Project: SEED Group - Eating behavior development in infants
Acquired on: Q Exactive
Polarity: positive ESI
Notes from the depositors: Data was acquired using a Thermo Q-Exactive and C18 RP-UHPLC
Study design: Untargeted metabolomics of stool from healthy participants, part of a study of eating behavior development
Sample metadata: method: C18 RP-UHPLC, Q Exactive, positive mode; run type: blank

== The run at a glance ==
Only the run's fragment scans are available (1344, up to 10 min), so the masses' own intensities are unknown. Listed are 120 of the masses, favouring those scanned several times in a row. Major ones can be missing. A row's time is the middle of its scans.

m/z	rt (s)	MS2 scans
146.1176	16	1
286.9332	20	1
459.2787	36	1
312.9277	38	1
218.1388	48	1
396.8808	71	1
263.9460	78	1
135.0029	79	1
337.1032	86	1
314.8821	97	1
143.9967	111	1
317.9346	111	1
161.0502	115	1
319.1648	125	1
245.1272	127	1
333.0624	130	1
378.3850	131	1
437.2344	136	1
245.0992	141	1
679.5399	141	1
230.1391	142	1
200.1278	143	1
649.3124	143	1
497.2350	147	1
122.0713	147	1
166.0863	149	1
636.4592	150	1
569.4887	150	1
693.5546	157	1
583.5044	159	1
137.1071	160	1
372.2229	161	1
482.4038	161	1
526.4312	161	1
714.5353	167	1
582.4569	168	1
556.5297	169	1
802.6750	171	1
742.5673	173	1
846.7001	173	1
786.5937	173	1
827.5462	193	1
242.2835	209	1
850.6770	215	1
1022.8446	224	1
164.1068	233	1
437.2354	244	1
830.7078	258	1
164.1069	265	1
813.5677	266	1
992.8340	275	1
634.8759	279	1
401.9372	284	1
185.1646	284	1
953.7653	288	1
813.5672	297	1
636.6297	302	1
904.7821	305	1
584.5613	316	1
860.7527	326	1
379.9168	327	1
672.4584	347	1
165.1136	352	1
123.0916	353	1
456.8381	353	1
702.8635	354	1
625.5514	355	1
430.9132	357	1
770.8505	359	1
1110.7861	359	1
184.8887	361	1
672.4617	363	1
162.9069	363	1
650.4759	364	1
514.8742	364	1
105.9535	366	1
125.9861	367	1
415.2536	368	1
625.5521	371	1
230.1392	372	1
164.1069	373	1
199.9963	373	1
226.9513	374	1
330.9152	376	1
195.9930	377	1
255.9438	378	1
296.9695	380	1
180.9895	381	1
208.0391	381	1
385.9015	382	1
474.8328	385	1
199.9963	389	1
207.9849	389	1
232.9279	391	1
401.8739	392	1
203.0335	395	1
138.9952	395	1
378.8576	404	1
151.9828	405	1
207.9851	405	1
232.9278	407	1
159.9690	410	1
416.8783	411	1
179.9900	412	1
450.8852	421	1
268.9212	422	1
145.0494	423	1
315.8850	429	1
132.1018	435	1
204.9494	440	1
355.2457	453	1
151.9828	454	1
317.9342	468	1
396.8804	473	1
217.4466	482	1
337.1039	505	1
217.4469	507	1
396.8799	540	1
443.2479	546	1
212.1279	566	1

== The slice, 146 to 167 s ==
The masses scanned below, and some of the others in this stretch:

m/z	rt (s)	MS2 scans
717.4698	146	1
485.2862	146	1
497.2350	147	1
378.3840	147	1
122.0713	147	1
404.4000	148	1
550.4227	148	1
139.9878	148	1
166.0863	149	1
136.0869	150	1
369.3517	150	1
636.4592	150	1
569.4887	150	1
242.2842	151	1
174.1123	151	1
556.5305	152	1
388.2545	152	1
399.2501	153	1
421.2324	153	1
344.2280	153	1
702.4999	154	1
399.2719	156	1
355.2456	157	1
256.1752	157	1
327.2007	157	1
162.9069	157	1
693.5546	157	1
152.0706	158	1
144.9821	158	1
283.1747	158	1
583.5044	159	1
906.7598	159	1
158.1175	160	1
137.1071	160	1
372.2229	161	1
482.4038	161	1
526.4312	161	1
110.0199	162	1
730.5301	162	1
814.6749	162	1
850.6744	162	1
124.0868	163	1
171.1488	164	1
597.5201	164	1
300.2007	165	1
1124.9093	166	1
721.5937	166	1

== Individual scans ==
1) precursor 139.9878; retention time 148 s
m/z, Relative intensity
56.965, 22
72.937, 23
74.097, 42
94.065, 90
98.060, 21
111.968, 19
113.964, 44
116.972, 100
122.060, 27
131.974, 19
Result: Reads as inorganic or metal-containing ion. This scan alone may not settle the call.

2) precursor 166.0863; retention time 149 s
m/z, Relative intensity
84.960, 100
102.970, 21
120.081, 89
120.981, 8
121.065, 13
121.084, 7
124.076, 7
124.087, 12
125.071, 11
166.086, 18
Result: Composition C9H12NO2+; not identified further.

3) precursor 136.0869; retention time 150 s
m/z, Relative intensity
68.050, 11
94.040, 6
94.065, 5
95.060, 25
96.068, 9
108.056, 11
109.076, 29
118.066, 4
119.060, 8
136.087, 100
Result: Composition C7H10N3+; not identified further.
Peaks:
  m/z 136.087 C7H10N3+ precursor
  m/z 119.060 C7H7N2+ loss of NH3
  m/z 109.076 C6H9N2+ loss of HCN
  m/z 108.056 C5H6N3+ loss of C2H4
  m/z 95.060 C5H7N2+ loss of C2H3N
  m/z 94.065 C6H8N+ loss of CH2N2
  m/z 94.040 C4H4N3+ loss of C3H6
  m/z 68.050 C4H6N+ loss of C3H4N2

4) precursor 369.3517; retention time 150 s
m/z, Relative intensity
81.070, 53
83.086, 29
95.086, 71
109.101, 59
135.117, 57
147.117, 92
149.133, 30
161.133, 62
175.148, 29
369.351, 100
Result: Composition C27H45+; not identified further. Class: Steroids and steroid derivatives.
Peaks:
  m/z 369.351 C27H45+ precursor
  m/z 175.148 C13H19+ loss of C14H26
  m/z 161.133 C12H17+
  m/z 149.133 C11H17+
  m/z 147.117 C11H15+
  m/z 135.117 C10H15+
  m/z 109.101 C8H13+
  m/z 95.086 C7H11+
  m/z 83.086 C6H11+
  m/z 81.070 C6H9+

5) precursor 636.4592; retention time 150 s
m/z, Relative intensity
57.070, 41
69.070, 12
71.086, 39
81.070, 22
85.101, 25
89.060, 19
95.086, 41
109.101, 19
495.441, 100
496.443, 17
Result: [M+H]+ of PE 28:0, C33H66NO8P (rule-based lipid annotation).
Peaks:
  m/z 495.441 C31H59O4+ loss of C2H8NO4P
  m/z 109.101 C8H13+
  m/z 95.086 C7H11+
  m/z 85.101 C6H13+
  m/z 81.070 C6H9+
  m/z 71.086 C5H11+
  m/z 69.070 C5H9+
  m/z 57.070 C4H9+

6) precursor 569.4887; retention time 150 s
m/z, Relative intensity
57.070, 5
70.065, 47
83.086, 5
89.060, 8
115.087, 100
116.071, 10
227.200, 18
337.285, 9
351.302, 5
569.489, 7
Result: C33H65N2O5+; most likely C33H64N2O5 as [M+H]+. No structure assigned. Class: Carboxylic acids and derivatives.
Ranked candidates for C33H64N2O5 [M+H]+:
  0.08 CCCCCCCCCCCCC(=O)OC(CCCCCCCCCCCC)CC(=O)NC(CCCN)C(=O)O (in silico)
  0.06 CCCCCCCCCCCCCC(=O)OC(CCCCCC)CCCCCCC(=O)NC(CCCN)C(=O)O
  0.86 other
Peaks:
  m/z 569.489 C33H65N2O5+ precursor
  m/z 351.302 C21H39N2O2+
  m/z 337.285 C20H37N2O2+
  m/z 227.200 C14H27O2+
  m/z 116.071 C5H10NO2+
  m/z 115.087 C5H11N2O+
  m/z 83.086 C6H11+
  m/z 70.065 C4H8N+
  m/z 57.070 C4H9+

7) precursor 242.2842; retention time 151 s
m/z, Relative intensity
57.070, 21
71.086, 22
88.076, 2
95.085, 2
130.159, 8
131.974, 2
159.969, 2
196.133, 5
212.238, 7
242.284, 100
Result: Composition C16H36N+; not identified further. Class: Organonitrogen compounds.
Peaks:
  m/z 242.284 C16H36N+ precursor
  m/z 212.238 C14H30N+ loss of C2H6
  m/z 130.159 C8H20N+ loss of C8H16
  m/z 71.086 C5H11+ loss of C11H25N
  m/z 57.070 C4H9+ loss of C12H27N

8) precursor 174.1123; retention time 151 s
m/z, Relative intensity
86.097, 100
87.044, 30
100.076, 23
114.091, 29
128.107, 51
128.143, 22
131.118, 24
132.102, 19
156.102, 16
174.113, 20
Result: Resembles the [M+H]+ spectrum of 3-hydroxypentanoyl valine (CCC(O)CC(=O)NC(C(=O)O)C(C)C, m/z 218.1387); the precursor differs by -C2H4O. So [M+H]+ of C8H15NO3. The link is tentative.
Peaks:
  m/z 174.113 C8H16NO3+ precursor
  m/z 156.102 C8H14NO2+ loss of H2O
  m/z 132.102 C6H14NO2+ loss of C2H2O
  m/z 128.107 C7H14NO+ loss of CH2O2
  m/z 114.091 C6H12NO+ loss of C2H4O2
  m/z 100.076 C5H10NO+ loss of C3H6O2
  m/z 87.044 C4H7O2+ loss of C4H9NO
  m/z 86.097 C5H12N+ loss of C3H4O3

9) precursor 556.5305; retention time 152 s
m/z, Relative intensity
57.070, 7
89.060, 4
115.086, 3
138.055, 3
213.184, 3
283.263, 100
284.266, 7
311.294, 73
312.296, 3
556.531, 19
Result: Best ion formula, uncertain: C34H70NO4+.
Peaks:
  m/z 556.531 C34H70NO4+ precursor
  m/z 311.294 C20H39O2+
  m/z 283.263 C18H35O2+
  m/z 57.070 C4H9+

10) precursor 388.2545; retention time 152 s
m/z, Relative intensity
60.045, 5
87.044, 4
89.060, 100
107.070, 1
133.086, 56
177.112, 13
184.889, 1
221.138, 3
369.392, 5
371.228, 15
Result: Octaethylene glycol, OCCOCCOCCOCCOCCOCCOCCOCCO; C16H34O9, [M+NH4]+. No standard was run. Class: Organooxygen compounds.
Ranked candidates for C16H34O9 [M+NH4]+:
  0.90 Octaethylene glycol, OCCOCCOCCOCCOCCOCCOCCOCCO
  0.10 other
Peaks:
  m/z 371.228 C16H35O9+ loss of NH3
  m/z 177.112 C8H17O4+ (piece *CCOCCOCCOCCO)
  m/z 133.086 C6H13O3+ (piece *CCOCCOCCO)
  m/z 89.060 C4H9O2+ (piece *CCOCCO)

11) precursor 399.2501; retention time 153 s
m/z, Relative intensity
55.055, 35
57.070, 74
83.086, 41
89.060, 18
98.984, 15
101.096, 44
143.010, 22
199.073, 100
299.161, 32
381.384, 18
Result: Tri(butoxyethyl)phosphate, CCCCOCCOP(=O)(OCCOCCCC)OCCOCCCC or a close isomer (C18H39O7P, [M+H]+). Class: Organic phosphoric acids and derivatives.
Ranked candidates for C18H39O7P [M+H]+:
  0.47 Tri(butoxyethyl)phosphate, CCCCOCCOP(=O)(OCCOCCCC)OCCOCCCC
  0.53 other
Peaks:
  m/z 299.161 C12H28O6P+ loss of C6H12O
  m/z 199.073 C6H16O5P+
  m/z 143.010 C2H8O5P+
  m/z 101.096 C6H13O+
  m/z 98.984 H4O4P+
  m/z 89.060 C4H9O2+
  m/z 83.086 C6H11+
  m/z 57.070 C4H9+
  m/z 55.055 C4H7+

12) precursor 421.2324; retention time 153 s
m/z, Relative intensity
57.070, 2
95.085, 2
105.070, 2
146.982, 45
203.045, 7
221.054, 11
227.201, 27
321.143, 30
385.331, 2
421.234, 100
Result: Appears at about the same time as scan 11, and the two masses fit one molecule, C18H39O7P, as [M+H]+ there and [M+Na]+ here. Tentative: Tri(butoxyethyl)phosphate (C18H39O7P, [M+Na]+), CCCCOCCOP(=O)(OCCOCCCC)OCCOCCCC, or a close isomer. (Organic acids and derivatives > Organic phosphoric acids and derivatives).
Peaks:
  m/z 421.234 C18H39NaO7P+ precursor
  m/z 321.143 C12H27NaO6P+ loss of C6H12O
  m/z 221.054 C6H15NaO5P+
  m/z 203.045 C6H13NaO4P+
  m/z 146.982 C2H5NaO4P+

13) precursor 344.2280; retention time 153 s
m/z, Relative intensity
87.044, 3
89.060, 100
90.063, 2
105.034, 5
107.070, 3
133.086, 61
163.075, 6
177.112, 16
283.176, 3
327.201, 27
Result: heptaethylene glycol, OCCOCCOCCOCCOCCOCCOCCO; C14H30O8, [M+NH4]+. No standard was run. Class: Organooxygen compounds.
Ranked candidates for C14H30O8 [M+NH4]+:
  0.96 heptaethylene glycol, OCCOCCOCCOCCOCCOCCOCCO
  0.04 other
Peaks:
  m/z 327.201 C14H31O8+ loss of NH3
  m/z 177.112 C8H17O4+ (piece *CCOCCOCCOCCO)
  m/z 163.075 C10H11O2+
  m/z 133.086 C6H13O3+ (piece *CCOCCOCCO)
  m/z 105.034 C7H5O+
  m/z 89.060 C4H9O2+ (piece *CCOCCO)

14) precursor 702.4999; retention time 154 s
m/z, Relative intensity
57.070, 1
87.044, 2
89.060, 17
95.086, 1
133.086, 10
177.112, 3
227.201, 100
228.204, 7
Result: C34H72NO13+; most likely C34H68O13 as [M+NH4]+. No structure assigned. Class: Fatty Acyls.
Ranked candidates for C34H68O13 [M+NH4]+:
  0.59 CCCCCCCCCCCC(=O)OCCOCCOCCOCCOCCOCCOCCOCCOCCOCCOCCO
  0.41 other
Peaks:
  m/z 227.201 C14H27O2+
  m/z 133.086 C6H13O3+
  m/z 89.060 C4H9O2+

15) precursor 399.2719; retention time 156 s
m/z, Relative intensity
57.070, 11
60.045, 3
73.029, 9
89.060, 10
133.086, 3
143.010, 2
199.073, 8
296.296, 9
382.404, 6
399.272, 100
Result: C20H40NaO6+; most likely C20H40O6 as [M+Na]+. No structure assigned. Another ion of the same compound would help confirm this.
Peaks:
  m/z 399.272 C20H40NaO6+ precursor
  m/z 133.086 C6H13O3+
  m/z 89.060 C4H9O2+
  m/z 73.029 C3H5O2+
  m/z 57.070 C4H9+

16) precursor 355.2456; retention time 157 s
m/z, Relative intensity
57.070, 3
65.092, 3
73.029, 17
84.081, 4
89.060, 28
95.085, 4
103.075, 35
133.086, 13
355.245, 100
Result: Small ions: 133.086 C6H13O3+, 103.075 C5H11O2+, 95.085 C7H11+, 89.060 C4H9O2+, 84.081 C5H10N+, 73.029 C3H5O2+, 57.070 C4H9+. No formula scored well. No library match.

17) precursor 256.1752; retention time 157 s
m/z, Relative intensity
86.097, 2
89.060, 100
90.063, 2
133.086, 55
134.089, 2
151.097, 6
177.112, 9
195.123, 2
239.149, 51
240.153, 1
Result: [M+NH4]+ of C10H22O6; probably pentaethylene glycol, OCCOCCOCCOCCOCCO or a near isomer. Class: Organooxygen compounds.
Ranked candidates for C10H22O6 [M+NH4]+:
  0.46 pentaethylene glycol, OCCOCCOCCOCCOCCO
  0.54 other
Peaks:
  m/z 239.149 C10H23O6+ loss of NH3
  m/z 177.112 C8H17O4+
  m/z 151.097 C6H15O4+ loss of C4H11NO2
  m/z 133.086 C6H13O3+
  m/z 89.060 C4H9O2+

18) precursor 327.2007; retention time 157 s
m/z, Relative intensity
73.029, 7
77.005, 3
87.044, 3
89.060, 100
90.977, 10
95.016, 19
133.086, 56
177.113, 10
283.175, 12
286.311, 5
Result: heptaethylene glycol, OCCOCCOCCOCCOCCOCCOCCO; C14H30O8, [M+H]+. No standard was run. Class: Organooxygen compounds.
Ranked candidates for C14H30O8 [M+H]+:
  0.97 heptaethylene glycol, OCCOCCOCCOCCOCCOCCOCCO
  0.03 other
Peaks:
  m/z 283.175 C12H27O7+ loss of C2H4O
  m/z 177.113 C8H17O4+ (piece *CCOCCOCCOCCO)
  m/z 133.086 C6H13O3+ (piece *CCOCCOCCO)
  m/z 89.060 C4H9O2+ (piece *CCOCCO)
  m/z 73.029 C3H5O2+

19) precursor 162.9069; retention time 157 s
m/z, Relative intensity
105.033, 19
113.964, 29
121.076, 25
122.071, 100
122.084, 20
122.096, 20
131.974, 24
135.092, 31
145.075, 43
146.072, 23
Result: Reads as inorganic or metal-containing ion. This scan alone may not settle the call.

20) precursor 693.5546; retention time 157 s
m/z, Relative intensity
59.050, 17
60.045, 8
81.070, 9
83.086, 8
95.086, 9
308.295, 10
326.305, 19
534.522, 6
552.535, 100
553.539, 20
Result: C37H78N2O7P+; most likely C37H77N2O7P as [M+H]+. No structure assigned. Class: Organic phosphoric acids and derivatives.
Peaks:
  m/z 552.535 C35H70NO3+ loss of C2H8NO4P
  m/z 326.305 C20H40NO2+
  m/z 308.295 C20H38NO+
  m/z 95.086 C7H11+
  m/z 83.086 C6H11+
  m/z 81.070 C6H9+
  m/z 60.045 C2H6NO+
  m/z 59.050 C3H7O+

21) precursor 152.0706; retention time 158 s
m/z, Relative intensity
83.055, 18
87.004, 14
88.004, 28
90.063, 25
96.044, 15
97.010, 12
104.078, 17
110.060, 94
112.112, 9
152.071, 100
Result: C8H10NO2+; most likely C8H9NO2 as [M+H]+. No structure assigned.

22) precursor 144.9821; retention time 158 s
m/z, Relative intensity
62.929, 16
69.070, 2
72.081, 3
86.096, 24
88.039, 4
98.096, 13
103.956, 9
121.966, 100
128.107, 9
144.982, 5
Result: Reads as inorganic or metal-containing ion.

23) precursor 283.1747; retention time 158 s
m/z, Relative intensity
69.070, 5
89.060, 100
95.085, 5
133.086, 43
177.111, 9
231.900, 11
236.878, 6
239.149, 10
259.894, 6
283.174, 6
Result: [M+H]+ of C12H26O7. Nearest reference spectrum Hexaethylene glycol, OCCOCCOCCOCCOCCOCCO; the fit is partial, so an isomer is as likely. Belongs to Organic oxygen compounds / Organooxygen compounds.
Peaks:
  m/z 283.174 C12H27O7+ precursor
  m/z 239.149 C10H23O6+ loss of C2H4O
  m/z 177.111 C8H17O4+ loss of C4H10O3
  m/z 133.086 C6H13O3+ loss of C6H14O4
  m/z 89.060 C4H9O2+ loss of C8H18O5

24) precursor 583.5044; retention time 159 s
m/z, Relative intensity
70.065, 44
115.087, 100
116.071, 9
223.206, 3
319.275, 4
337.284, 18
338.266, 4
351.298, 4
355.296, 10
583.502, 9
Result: C34H67N2O5+; most likely C34H66N2O5 as [M+H]+. No structure assigned. Class: Carboxylic acids and derivatives.
Ranked candidates for C34H66N2O5 [M+H]+:
  0.08 CCCCCCCCCCCCCC(=O)OC(CCCCCCCCCCCC)CC(=O)NC(CCCN)C(=O)O (in silico)
  0.04 5-amino-2-(8-tridecanoyloxyhexadecanoylamino)pentanoic acid, CCCCCCCCCCCCC(=O)OC(CCCCCCCC)CCCCCCC(=O)NC(CCCN)C(=O)O
  0.04 5-amino-2-(9-dodecanoyloxyheptadecanoylamino)pentanoic acid, CCCCCCCCCCCC(=O)OC(CCCCCCCC)CCCCCCCC(=O)NC(CCCN)C(=O)O
  0.84 other
Peaks:
  m/z 583.502 C34H67N2O5+ precursor
  m/z 355.296 C20H39N2O3+
  m/z 337.284 C20H37N2O2+
  m/z 319.275 C20H35N2O+
  m/z 116.071 C5H10NO2+
  m/z 115.087 C5H11N2O+
  m/z 70.065 C4H8N+

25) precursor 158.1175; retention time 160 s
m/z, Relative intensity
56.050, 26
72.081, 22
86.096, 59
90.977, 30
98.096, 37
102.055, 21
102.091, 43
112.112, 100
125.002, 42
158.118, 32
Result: Composition C8H16NO2+; not identified further.
Peaks:
  m/z 158.118 C8H16NO2+ precursor
  m/z 112.112 C7H14N+ loss of CH2O2
  m/z 102.091 C5H12NO+ loss of C3H4O
  m/z 102.055 C4H8NO2+ loss of C4H8
  m/z 98.096 C6H12N+ loss of C2H4O2
  m/z 86.096 C5H12N+ loss of C3H4O2
  m/z 72.081 C4H10N+ loss of C4H6O2
  m/z 56.050 C3H6N+ loss of C5H10O2

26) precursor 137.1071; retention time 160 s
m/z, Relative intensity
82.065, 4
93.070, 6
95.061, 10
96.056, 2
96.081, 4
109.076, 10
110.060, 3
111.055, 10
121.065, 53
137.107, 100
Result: C8H13N2+; most likely C8H12N2 as [M+H]+. No structure assigned.

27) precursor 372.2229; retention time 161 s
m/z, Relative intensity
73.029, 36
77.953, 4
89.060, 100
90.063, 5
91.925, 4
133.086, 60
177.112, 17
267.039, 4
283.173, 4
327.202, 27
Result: C15H34NO9+; most likely C15H30O9 as [M+NH4]+. No structure assigned. Class: Carboxylic acids and derivatives.
Ranked candidates for C15H30O9 [M+NH4]+:
  0.22 O=COCCOCCOCCOCCOCCOCCOCCO (in silico)
  0.05 O=C(O)CCOCCOCCOCCOCCOCCOCCO
  0.73 other
Peaks:
  m/z 327.202 C14H31O8+ loss of CH3NO
  m/z 177.112 C8H17O4+ loss of C7H17NO5
  m/z 133.086 C6H13O3+
  m/z 89.060 C4H9O2+
  m/z 73.029 C3H5O2+

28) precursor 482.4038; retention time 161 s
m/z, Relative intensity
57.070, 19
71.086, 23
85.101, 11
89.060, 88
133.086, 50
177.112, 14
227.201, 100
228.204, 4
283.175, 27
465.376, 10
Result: C25H56NO7+; most likely C25H52O7 as [M+NH4]+. No structure assigned. This scan alone may not settle the call.
Ranked candidates for C25H52O7 [M+NH4]+:
  0.25 CCCCCCCCCCCCCOCCOCCOCCOCCOCCOCCO
  0.08 CC(C)CCCCCCCCCCOCCOCCOCCOCCOCCOCCO
  0.67 other
Peaks:
  m/z 283.175 C12H27O7+ loss of C13H29N
  m/z 227.201 C14H27O2+
  m/z 85.101 C6H13+
  m/z 71.086 C5H11+
  m/z 57.070 C4H9+

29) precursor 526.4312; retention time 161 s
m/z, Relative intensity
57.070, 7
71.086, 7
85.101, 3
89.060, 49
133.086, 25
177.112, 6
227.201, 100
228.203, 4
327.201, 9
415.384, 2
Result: C27H60NO8+; most likely C27H56O8 as [M+NH4]+. No structure assigned. Class: Organooxygen compounds.
Peaks:
  m/z 327.201 C14H31O8+ loss of C13H29N
  m/z 227.201 C14H27O2+
  m/z 71.086 C5H11+
  m/z 57.070 C4H9+

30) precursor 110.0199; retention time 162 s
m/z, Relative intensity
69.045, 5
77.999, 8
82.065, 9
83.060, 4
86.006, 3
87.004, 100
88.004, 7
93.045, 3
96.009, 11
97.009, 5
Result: Reads as inorganic or metal-containing ion. This scan alone may not settle the call.

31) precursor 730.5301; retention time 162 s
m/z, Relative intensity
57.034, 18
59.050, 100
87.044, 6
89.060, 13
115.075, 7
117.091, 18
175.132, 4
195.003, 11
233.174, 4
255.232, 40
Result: Small ions: 117.091 C6H13O2+, 115.075 C6H11O2+, 89.060 C4H9O2+, 87.044 C4H7O2+, 59.050 C3H7O+. No formula scored well. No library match.

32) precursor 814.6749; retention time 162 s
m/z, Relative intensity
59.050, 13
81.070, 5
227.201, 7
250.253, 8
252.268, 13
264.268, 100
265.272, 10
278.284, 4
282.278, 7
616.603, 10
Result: Lipid HexCer 41:1;O3 (C47H91NO9, [M+H]+); chains and positions are not fixed.
Peaks:
  m/z 616.603 C41H78NO2+ loss of C6H14O7
  m/z 282.278 C18H36NO+
  m/z 278.284 C19H36N+
  m/z 264.268 C18H34N+
  m/z 252.268 C17H34N+
  m/z 250.253 C17H32N+
  m/z 227.201 C14H27O2+
  m/z 81.070 C6H9+
  m/z 59.050 C3H7O+

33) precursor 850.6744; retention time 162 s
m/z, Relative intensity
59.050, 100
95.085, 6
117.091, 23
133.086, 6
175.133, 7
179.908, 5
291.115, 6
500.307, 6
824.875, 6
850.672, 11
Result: Small ions: 133.086 C6H13O3+, 117.091 C6H13O2+, 59.050 C3H7O+. No formula scored well. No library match.

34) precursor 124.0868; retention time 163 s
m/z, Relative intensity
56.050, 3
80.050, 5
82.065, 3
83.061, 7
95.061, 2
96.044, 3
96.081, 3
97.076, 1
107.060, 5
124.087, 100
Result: Composition C6H10N3+; not identified further. Class: Diazines.
Peaks:
  m/z 124.087 C6H10N3+ precursor
  m/z 107.060 C6H7N2+ loss of NH3
  m/z 97.076 C5H9N2+ loss of HCN
  m/z 95.061 C5H7N2+ loss of CH3N
  m/z 83.061 C4H7N2+ loss of C2H3N
  m/z 82.065 C5H8N+ loss of CH2N2
  m/z 80.050 C5H6N+ loss of CH4N2
  m/z 56.050 C3H6N+ loss of C3H4N2

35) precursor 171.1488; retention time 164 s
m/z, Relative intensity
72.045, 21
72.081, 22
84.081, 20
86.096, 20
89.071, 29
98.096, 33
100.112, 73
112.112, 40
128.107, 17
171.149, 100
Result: C9H19N2O+; most likely C9H18N2O as [M+H]+. No structure assigned.
Peaks:
  m/z 171.149 C9H19N2O+ precursor
  m/z 128.107 C7H14NO+ loss of C2H5N
  m/z 112.112 C7H14N+ loss of C2H5NO
  m/z 100.112 C6H14N+ loss of C3H5NO
  m/z 98.096 C6H12N+ loss of C3H7NO
  m/z 89.071 C3H9N2O+ loss of C6H10
  m/z 86.096 C5H12N+ loss of C4H7NO
  m/z 84.081 C5H10N+ loss of C4H9NO
  m/z 72.081 C4H10N+ loss of C5H9NO
  m/z 72.045 C3H6NO+ loss of C6H13N

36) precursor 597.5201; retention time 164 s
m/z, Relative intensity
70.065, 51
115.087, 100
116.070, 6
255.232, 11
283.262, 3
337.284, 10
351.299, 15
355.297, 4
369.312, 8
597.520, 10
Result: C35H69N2O5+; most likely C35H68N2O5 as [M+H]+. No structure assigned. Class: Carboxylic acids and derivatives.
Ranked candidates for C35H68N2O5 [M+H]+:
  0.10 CCCCCCCCCCCCC(CC(=O)NC(CCCN)C(=O)O)OC(=O)CCCCCCCCCCCC(C)C (in silico)
  0.05 CC(C)CCCCCCCCCCCC(=O)OC(CCCCCCCCCC(C)C)CC(=O)NC(CCCN)C(=O)O (in silico)
  0.03 CCCCCCCCCCCCCCC(=O)OC(CCCCCCC)CCCCCCC(=O)NC(CCCN)C(=O)O
  0.03 5-amino-2-(9-undecanoyloxynonadecanoylamino)pentanoic acid, CCCCCCCCCCC(=O)OC(CCCCCCCCCC)CCCCCCCC(=O)NC(CCCN)C(=O)O
  0.79 other
Peaks:
  m/z 597.520 C35H69N2O5+ precursor
  m/z 255.232 C16H31O2+
  m/z 116.070 C5H10NO2+
  m/z 115.087 C5H11N2O+
  m/z 70.065 C4H8N+

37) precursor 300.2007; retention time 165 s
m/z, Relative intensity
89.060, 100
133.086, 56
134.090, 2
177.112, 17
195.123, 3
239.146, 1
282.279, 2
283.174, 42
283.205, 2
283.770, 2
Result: Hexaethylene glycol, OCCOCCOCCOCCOCCOCCO; C12H26O7, [M+NH4]+. No standard was run. Class: Organooxygen compounds.
Ranked candidates for C12H26O7 [M+NH4]+:
  0.94 Hexaethylene glycol, OCCOCCOCCOCCOCCOCCO
  0.06 other
Peaks:
  m/z 283.174 C12H27O7+ loss of NH3
  m/z 133.086 C6H13O3+ (piece *CCOCCOCCO)
  m/z 89.060 C4H9O2+ (piece *CCOCCO)

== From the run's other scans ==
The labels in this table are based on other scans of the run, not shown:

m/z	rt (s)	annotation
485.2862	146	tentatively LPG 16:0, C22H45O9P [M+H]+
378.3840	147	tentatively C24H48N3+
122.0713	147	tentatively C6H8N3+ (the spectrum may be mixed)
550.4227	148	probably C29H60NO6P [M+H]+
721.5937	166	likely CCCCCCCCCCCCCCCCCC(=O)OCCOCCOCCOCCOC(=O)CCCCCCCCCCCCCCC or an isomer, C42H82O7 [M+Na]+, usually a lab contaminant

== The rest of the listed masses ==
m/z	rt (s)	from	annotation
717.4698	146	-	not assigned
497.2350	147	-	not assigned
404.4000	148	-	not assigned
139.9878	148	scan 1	probably an inorganic or metal-containing ion
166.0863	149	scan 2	probably C9H12NO2+
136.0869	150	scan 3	C7H10N3+
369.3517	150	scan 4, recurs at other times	C27H45+ (perhaps background, or a peak's tail)
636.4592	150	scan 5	PE 28:0, C33H66NO8P [M+H]+
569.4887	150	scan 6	probably C33H64N2O5 [M+H]+
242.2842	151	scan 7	C16H36N+
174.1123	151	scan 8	probably C8H15NO3 [M+H]+
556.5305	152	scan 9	tentatively C34H70NO4+
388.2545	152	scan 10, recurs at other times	Octaethylene glycol, C16H34O9 [M+NH4]+, usually a lab contaminant (perhaps background, or a peak's tail)
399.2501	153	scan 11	Tri(butoxyethyl)phosphate or an isomer, C18H39O7P [M+H]+, usually a lab contaminant
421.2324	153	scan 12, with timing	probably [M+Na]+ of the molecule that gives 399.2501 (Tri(butoxyethyl)phosphate or an isomer), usually a lab contaminant
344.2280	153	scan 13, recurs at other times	heptaethylene glycol, C14H30O8 [M+NH4]+, usually a lab contaminant (perhaps background, or a peak's tail)
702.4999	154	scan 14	probably C34H68O13 [M+NH4]+
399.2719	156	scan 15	probably C20H40O6 [M+Na]+
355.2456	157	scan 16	not assigned
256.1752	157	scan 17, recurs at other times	likely pentaethylene glycol or an isomer, C10H22O6 [M+NH4]+, usually a lab contaminant (perhaps background, or a peak's tail)
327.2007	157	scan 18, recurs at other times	heptaethylene glycol, C14H30O8 [M+H]+, usually a lab contaminant (perhaps background, or a peak's tail)
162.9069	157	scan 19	probably an inorganic or metal-containing ion
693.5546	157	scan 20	probably C37H77N2O7P [M+H]+
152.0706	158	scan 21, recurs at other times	probably C8H9NO2 [M+H]+ (perhaps background, or a peak's tail)
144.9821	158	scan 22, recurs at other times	probably an inorganic or metal-containing ion (perhaps background, or a peak's tail)
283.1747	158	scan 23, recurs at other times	tentatively Hexaethylene glycol or an isomer, C12H26O7 [M+H]+, usually a lab contaminant (perhaps background, or a peak's tail)
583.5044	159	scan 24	probably C34H66N2O5 [M+H]+
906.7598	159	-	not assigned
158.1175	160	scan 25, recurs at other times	C8H16NO2+ (perhaps background, or a peak's tail)
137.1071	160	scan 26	probably C8H12N2 [M+H]+
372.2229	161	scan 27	probably C15H30O9 [M+NH4]+
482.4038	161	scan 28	probably C25H52O7 [M+NH4]+
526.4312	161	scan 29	probably C27H56O8 [M+NH4]+
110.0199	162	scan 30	probably an inorganic or metal-containing ion
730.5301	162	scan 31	not assigned
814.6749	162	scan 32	HexCer 41:1;O3, C47H91NO9 [M+H]+
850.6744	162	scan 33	not assigned
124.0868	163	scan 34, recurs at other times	C6H10N3+ (perhaps background, or a peak's tail)
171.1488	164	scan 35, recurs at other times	probably C9H18N2O [M+H]+ (perhaps background, or a peak's tail)
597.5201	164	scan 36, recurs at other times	probably C35H68N2O5 [M+H]+ (perhaps background, or a peak's tail)
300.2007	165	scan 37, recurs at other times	Hexaethylene glycol, C12H26O7 [M+NH4]+, usually a lab contaminant (perhaps background, or a peak's tail)
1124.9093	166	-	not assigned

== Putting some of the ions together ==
- At 153 s, 2 masses probably come from one molecule, Tri(butoxyethyl)phosphate or an isomer (C18H39O7P), usually a lab contaminant: 399.2501 [M+H]+ and 421.2324 [M+Na]+.